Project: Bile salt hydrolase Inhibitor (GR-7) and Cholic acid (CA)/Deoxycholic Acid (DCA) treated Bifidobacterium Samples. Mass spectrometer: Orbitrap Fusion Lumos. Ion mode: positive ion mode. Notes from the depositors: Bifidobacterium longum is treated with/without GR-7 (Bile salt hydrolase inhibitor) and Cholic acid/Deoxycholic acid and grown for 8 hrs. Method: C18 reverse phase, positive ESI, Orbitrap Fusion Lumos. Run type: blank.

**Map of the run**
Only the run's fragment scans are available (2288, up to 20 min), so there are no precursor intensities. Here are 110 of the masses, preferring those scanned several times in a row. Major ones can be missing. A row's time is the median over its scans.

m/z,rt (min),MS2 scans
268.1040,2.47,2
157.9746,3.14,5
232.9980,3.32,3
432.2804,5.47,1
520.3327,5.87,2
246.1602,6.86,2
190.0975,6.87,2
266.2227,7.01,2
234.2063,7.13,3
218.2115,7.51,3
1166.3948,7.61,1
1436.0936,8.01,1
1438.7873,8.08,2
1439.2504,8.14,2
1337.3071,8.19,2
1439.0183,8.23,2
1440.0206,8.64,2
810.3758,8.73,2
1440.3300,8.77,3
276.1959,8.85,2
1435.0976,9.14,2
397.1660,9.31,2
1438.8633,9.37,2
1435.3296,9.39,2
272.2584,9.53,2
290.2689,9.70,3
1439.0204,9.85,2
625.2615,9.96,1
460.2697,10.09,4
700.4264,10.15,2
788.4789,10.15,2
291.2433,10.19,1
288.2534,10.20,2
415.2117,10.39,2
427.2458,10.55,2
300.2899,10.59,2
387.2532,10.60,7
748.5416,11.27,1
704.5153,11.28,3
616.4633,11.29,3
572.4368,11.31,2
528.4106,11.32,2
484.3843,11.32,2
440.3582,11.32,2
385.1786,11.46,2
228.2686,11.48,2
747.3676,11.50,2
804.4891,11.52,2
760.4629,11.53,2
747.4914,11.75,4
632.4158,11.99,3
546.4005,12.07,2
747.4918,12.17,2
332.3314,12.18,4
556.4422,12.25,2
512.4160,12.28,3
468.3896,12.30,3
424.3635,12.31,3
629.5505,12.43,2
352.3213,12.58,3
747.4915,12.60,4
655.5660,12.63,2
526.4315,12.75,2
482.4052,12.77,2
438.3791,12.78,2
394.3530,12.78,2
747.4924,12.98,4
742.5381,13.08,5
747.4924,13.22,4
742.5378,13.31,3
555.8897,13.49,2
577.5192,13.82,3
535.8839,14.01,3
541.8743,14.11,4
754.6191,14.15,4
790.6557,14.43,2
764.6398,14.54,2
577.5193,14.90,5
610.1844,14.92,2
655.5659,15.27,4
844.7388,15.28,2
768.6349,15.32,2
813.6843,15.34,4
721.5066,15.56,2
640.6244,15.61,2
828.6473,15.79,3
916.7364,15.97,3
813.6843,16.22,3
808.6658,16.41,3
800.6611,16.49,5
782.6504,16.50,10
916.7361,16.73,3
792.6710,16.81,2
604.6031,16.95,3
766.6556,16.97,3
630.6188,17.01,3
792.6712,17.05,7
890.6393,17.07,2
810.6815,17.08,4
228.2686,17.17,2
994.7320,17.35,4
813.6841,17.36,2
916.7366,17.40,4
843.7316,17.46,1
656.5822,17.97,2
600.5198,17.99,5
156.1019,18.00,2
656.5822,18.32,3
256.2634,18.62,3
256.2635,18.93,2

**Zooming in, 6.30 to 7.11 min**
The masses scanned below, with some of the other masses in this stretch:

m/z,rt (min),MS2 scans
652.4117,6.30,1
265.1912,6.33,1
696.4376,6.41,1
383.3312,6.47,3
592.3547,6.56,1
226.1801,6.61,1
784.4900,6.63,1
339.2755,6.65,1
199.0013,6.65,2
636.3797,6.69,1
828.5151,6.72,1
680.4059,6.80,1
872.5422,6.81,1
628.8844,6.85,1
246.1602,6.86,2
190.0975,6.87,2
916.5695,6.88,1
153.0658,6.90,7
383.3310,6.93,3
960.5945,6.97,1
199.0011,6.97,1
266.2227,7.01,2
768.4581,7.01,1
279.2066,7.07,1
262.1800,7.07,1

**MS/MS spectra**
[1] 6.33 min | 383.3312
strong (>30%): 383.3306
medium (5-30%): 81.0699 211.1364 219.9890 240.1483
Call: Tentative composition C27H43O+. A better scan would help confirm this.

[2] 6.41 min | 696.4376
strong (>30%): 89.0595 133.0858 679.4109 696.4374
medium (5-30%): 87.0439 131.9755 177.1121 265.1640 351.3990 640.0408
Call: Likely HO-PEG15-OH, OCCOCCOCCOCCOCCOCCOCCOCCOCCOCCOCCOCCOCCOCCOCCO (C30H62O16, [M+NH4]+).
Chance of each structure for C30H62O16 [M+NH4]+: HO-PEG15-OH, OCCOCCOCCOCCOCCOCCOCCOCCOCCOCCOCCOCCOCCOCCOCCO, p=0.85 | other, p=0.15
Peaks: 696.4374 C30H66NO16+ (precursor) | 679.4109 C30H63O16+ | 351.3990 C25H51+ | 265.1640 C12H25O6+ (piece *CCOCCOCCOCCOCCOCCO) | 177.1121 C8H17O4+ (piece *CCOCCOCCOCCO) | 133.0858 C6H13O3+ (piece *CCOCCOCCO) | 89.0595 C4H9O2+ (piece *CCOCCO) | 87.0439 C4H7O2+

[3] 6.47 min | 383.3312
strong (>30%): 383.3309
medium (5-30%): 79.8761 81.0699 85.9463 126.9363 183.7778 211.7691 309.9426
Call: Tentative composition C27H43O+. A better scan would help confirm this.

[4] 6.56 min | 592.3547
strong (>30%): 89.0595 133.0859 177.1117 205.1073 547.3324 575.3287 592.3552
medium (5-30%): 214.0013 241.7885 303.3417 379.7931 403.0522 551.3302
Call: Precursor loses CH3NO to 547.3324. Small ions: 133.0859 C6H13O3+, 89.0595 C4H9O2+.

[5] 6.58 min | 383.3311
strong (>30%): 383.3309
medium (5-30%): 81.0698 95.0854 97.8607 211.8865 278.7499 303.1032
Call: Tentative composition C27H43O+. A better scan would help confirm this.

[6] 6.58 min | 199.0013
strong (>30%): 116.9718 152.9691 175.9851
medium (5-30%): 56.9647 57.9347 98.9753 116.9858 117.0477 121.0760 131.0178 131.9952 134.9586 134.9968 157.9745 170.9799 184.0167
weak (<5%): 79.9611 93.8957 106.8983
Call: Reads as inorganic or metal-containing ion.

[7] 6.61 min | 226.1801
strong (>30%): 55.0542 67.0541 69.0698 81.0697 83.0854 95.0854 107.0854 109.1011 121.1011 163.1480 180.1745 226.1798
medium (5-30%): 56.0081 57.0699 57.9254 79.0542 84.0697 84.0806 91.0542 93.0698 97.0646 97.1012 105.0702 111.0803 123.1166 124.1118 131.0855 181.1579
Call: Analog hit: FA 13:1;O2 | [M+H-H2O]+ | delta -0.9840 | +HN -O. Ion formula C13H24NO2+. Reads as O replaced by NH (such as acid to amide). Treat the relationship as a lead only.
Peaks: 226.1798 C13H24NO2+ (precursor) | 181.1579 C12H21O+ | 180.1745 C12H22N+ | 163.1480 C12H19+ | 124.1118 C8H14N+ | 123.1166 C9H15+ | 121.1011 C9H13+ | 111.0803 C7H11O+ | 109.1011 C8H13+ | 107.0854 C8H11+ | 97.1012 C7H13+ | 97.0646 C6H9O+ | 95.0854 C7H11+ | 93.0698 C7H9+ | 84.0806 C5H10N+ | 83.0854 C6H11+ | 81.0697 C6H9+ | 79.0542 C6H7+ | 69.0698 C5H9+ | 67.0541 C5H7+ | 57.0699 C4H9+ | 55.0542 C4H7+

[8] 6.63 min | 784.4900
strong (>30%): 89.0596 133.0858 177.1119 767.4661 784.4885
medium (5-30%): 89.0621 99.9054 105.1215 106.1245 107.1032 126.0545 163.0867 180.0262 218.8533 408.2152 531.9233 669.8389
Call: Tentative composition C34H74NO18+.
Peaks: 784.4885 C34H74NO18+ (precursor) | 408.2152 C25H30NO4+ | 177.1119 C8H17O4+ | 133.0858 C6H13O3+ | 89.0596 C4H9O2+

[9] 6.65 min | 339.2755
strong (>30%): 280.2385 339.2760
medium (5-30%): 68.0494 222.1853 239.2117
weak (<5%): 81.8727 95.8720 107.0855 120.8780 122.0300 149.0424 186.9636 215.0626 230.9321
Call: C18H35N4O2+; most likely C18H34N4O2 as [M+H]+. No structure assigned.
Peaks: 339.2760 C18H35N4O2+ (precursor) | 280.2385 C16H30N3O+ | 239.2117 C14H27N2O+ | 222.1853 C14H24NO+ | 68.0494 C4H6N+

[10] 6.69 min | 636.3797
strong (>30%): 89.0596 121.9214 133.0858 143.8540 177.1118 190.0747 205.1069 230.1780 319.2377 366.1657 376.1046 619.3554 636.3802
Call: Tentative composition C27H58NO15+. The call may need more than this one scan.

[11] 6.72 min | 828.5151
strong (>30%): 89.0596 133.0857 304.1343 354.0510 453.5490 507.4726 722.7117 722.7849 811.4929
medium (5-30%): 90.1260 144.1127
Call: Tentative composition C36H78NO19+. A better scan would help confirm this.

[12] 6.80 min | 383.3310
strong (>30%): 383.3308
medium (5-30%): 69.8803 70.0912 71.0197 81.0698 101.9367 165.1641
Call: Tentative composition C27H43O+.

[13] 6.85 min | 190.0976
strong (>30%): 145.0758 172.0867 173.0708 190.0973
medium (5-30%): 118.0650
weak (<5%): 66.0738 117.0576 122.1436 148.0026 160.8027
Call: Ion formula C10H12N3O+; adduct and structure open.
Peaks: 190.0973 C10H12N3O+ (precursor) | 173.0708 C10H9N2O+ | 172.0867 C10H10N3+ | 145.0758 C9H9N2+ | 118.0650 C8H8N+

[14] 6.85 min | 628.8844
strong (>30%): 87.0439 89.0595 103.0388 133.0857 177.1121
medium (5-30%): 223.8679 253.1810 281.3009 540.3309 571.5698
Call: Small ions: 133.0857 C6H13O3+, 103.0388 C4H7O3+, 89.0595 C4H9O2+, 87.0439 C4H7O2+.

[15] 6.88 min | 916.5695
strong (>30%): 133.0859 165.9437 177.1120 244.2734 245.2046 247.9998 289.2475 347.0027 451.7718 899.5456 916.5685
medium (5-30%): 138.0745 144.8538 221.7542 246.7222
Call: Likely OCCOCCOCCOCCOCCOCCOCCOCCOCCOCCOCCOCCOCCOCCOCCOCCOCCOCCOCCOCCO (C40H82O21, [M+NH4]+).

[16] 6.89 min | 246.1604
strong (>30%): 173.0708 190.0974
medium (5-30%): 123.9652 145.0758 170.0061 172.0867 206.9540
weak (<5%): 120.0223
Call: C14H20N3O+; most likely C14H19N3O as [M+H]+. No structure assigned.
Peaks: 190.0974 C10H12N3O+ | 173.0708 C10H9N2O+ | 172.0867 C10H10N3+ | 145.0758 C9H9N2+

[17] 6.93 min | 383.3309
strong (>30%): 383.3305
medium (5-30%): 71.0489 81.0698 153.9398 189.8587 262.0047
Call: C27H43O+; most likely C27H42O as [M+H]+. No structure assigned.
Chance of each structure for C27H42O [M+H]+: 3,5-cholestadien-7-one, CC(C)CCCC(C)C1CCC2C3C(=O)C=C4C=CCCC4(C)C3CCC12C, p=0.40 | CC(C)C(=O)C#CC(C)C1CCC2C3CCC4CCCCC4(C)C3CCC12C, p=0.04 | other, p=0.56
Peaks: 383.3305 C27H43O+ (precursor) | 81.0698 C6H9+ | 71.0489 C4H7O+

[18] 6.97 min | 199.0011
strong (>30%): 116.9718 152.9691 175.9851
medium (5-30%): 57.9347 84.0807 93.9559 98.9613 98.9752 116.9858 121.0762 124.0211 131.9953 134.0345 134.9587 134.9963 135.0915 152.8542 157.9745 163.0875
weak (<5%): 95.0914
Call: Reads as inorganic or metal-containing ion.

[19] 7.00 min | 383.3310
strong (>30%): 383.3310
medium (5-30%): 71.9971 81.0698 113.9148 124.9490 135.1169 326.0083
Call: Tentative composition C27H43O+.

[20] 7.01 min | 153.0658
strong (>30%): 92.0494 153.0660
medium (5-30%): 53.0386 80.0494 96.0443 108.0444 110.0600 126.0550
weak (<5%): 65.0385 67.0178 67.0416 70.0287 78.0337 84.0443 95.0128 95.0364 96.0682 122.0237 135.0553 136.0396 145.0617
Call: [M+H]+ of C7H8N2O2: N1-Methyl-2-pyridone-5-carboxamide, Cn1cc(C(N)=O)ccc1=O, or an isomer much like it.
Chance of each structure for C7H8N2O2 [M+H]+: N1-Methyl-2-pyridone-5-carboxamide, Cn1cc(C(N)=O)ccc1=O, p=0.48 | other, p=0.52
Peaks: 153.0660 C7H9N2O2+ (precursor) | 136.0396 C7H6NO2+ | 135.0553 C7H7N2O+ | 126.0550 C6H8NO2+ | 122.0237 C6H4NO2+ | 110.0600 C6H8NO+ | 108.0444 C6H6NO+ | 96.0443 C5H6NO+ | 95.0128 C5H3O2+ | 92.0494 C6H6N+ | 84.0443 C4H6NO+ | 80.0494 C5H6N+ | 78.0337 C5H4N+ | 70.0287 C3H4NO+ | 67.0178 C4H3O+ | 65.0385 C5H5+ | 53.0386 C4H5+

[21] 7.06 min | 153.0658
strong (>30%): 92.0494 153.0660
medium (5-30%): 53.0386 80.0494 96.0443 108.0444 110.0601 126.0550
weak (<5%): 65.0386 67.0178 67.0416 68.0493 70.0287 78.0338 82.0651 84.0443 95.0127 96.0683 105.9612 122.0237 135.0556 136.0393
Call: [M+H]+ of C7H8N2O2: N1-Methyl-2-pyridone-5-carboxamide, Cn1cc(C(N)=O)ccc1=O, or an isomer much like it.
Chance of each structure for C7H8N2O2 [M+H]+: N1-Methyl-2-pyridone-5-carboxamide, Cn1cc(C(N)=O)ccc1=O, p=0.48 | other, p=0.52
Peaks: 153.0660 C7H9N2O2+ (precursor) | 136.0393 C7H6NO2+ | 135.0556 C7H7N2O+ | 126.0550 C6H8NO2+ | 122.0237 C6H4NO2+ | 110.0601 C6H8NO+ | 108.0444 C6H6NO+ | 96.0443 C5H6NO+ | 95.0127 C5H3O2+ | 92.0494 C6H6N+ | 84.0443 C4H6NO+ | 82.0651 C5H8N+ | 80.0494 C5H6N+ | 70.0287 C3H4NO+ | 68.0493 C4H6N+ | 67.0178 C4H3O+ | 65.0386 C5H5+ | 53.0386 C4H5+

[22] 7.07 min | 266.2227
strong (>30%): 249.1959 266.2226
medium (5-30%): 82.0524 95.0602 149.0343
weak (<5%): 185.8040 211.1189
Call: Ion formula C15H28N3O+; adduct and structure open.
Peaks: 266.2226 C15H28N3O+ (precursor) | 249.1959 C15H25N2O+ | 95.0602 C5H7N2+

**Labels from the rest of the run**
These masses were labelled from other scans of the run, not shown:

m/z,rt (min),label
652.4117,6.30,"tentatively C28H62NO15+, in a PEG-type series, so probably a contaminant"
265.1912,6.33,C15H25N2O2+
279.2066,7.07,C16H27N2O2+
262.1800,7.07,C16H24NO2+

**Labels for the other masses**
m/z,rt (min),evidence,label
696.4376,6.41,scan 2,"likely HO-PEG15-OH, C30H62O16 [M+NH4]+, usually a lab contaminant"
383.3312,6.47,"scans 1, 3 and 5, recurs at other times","tentatively C27H43O+ (perhaps background, or a peak's tail)"
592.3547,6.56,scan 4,no label
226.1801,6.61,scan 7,C13H24NO2+
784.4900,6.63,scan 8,"tentatively C34H74NO18+, in a PEG-type series, so probably a contaminant"
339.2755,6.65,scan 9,probably C18H34N4O2 [M+H]+
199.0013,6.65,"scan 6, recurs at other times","probably an inorganic or metal-containing ion (perhaps background, or a peak's tail)"
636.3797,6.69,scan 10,tentatively C27H58NO15+
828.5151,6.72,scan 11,"tentatively C36H78NO19+, in a PEG-type series, so probably a contaminant"
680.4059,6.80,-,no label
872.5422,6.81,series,"likely an ethoxylated polymer, in a series 44.026 Da apart in neutral mass"
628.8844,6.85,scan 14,no label
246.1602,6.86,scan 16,probably C14H19N3O [M+H]+
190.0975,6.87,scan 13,C10H12N3O+
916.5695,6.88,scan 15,"likely OCCOCCOCCOCCOCCOCCOCCOCCOCCOCCOCCOCCOCCOCCOCCOCCOCCOCCOCCOCCO, C40H82O21 [M+NH4]+, usually a lab contaminant"
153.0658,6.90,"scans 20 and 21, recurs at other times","N1-Methyl-2-pyridone-5-carboxamide or an isomer, C7H8N2O2 [M+H]+ (perhaps background, or a peak's tail)"
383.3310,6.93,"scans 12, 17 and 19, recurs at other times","probably C27H42O [M+H]+ (perhaps background, or a peak's tail)"
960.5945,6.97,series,"likely an ethoxylated polymer, in a series 44.026 Da apart in neutral mass"
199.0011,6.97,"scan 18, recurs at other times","probably an inorganic or metal-containing ion (perhaps background, or a peak's tail)"
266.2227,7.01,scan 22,C15H28N3O+
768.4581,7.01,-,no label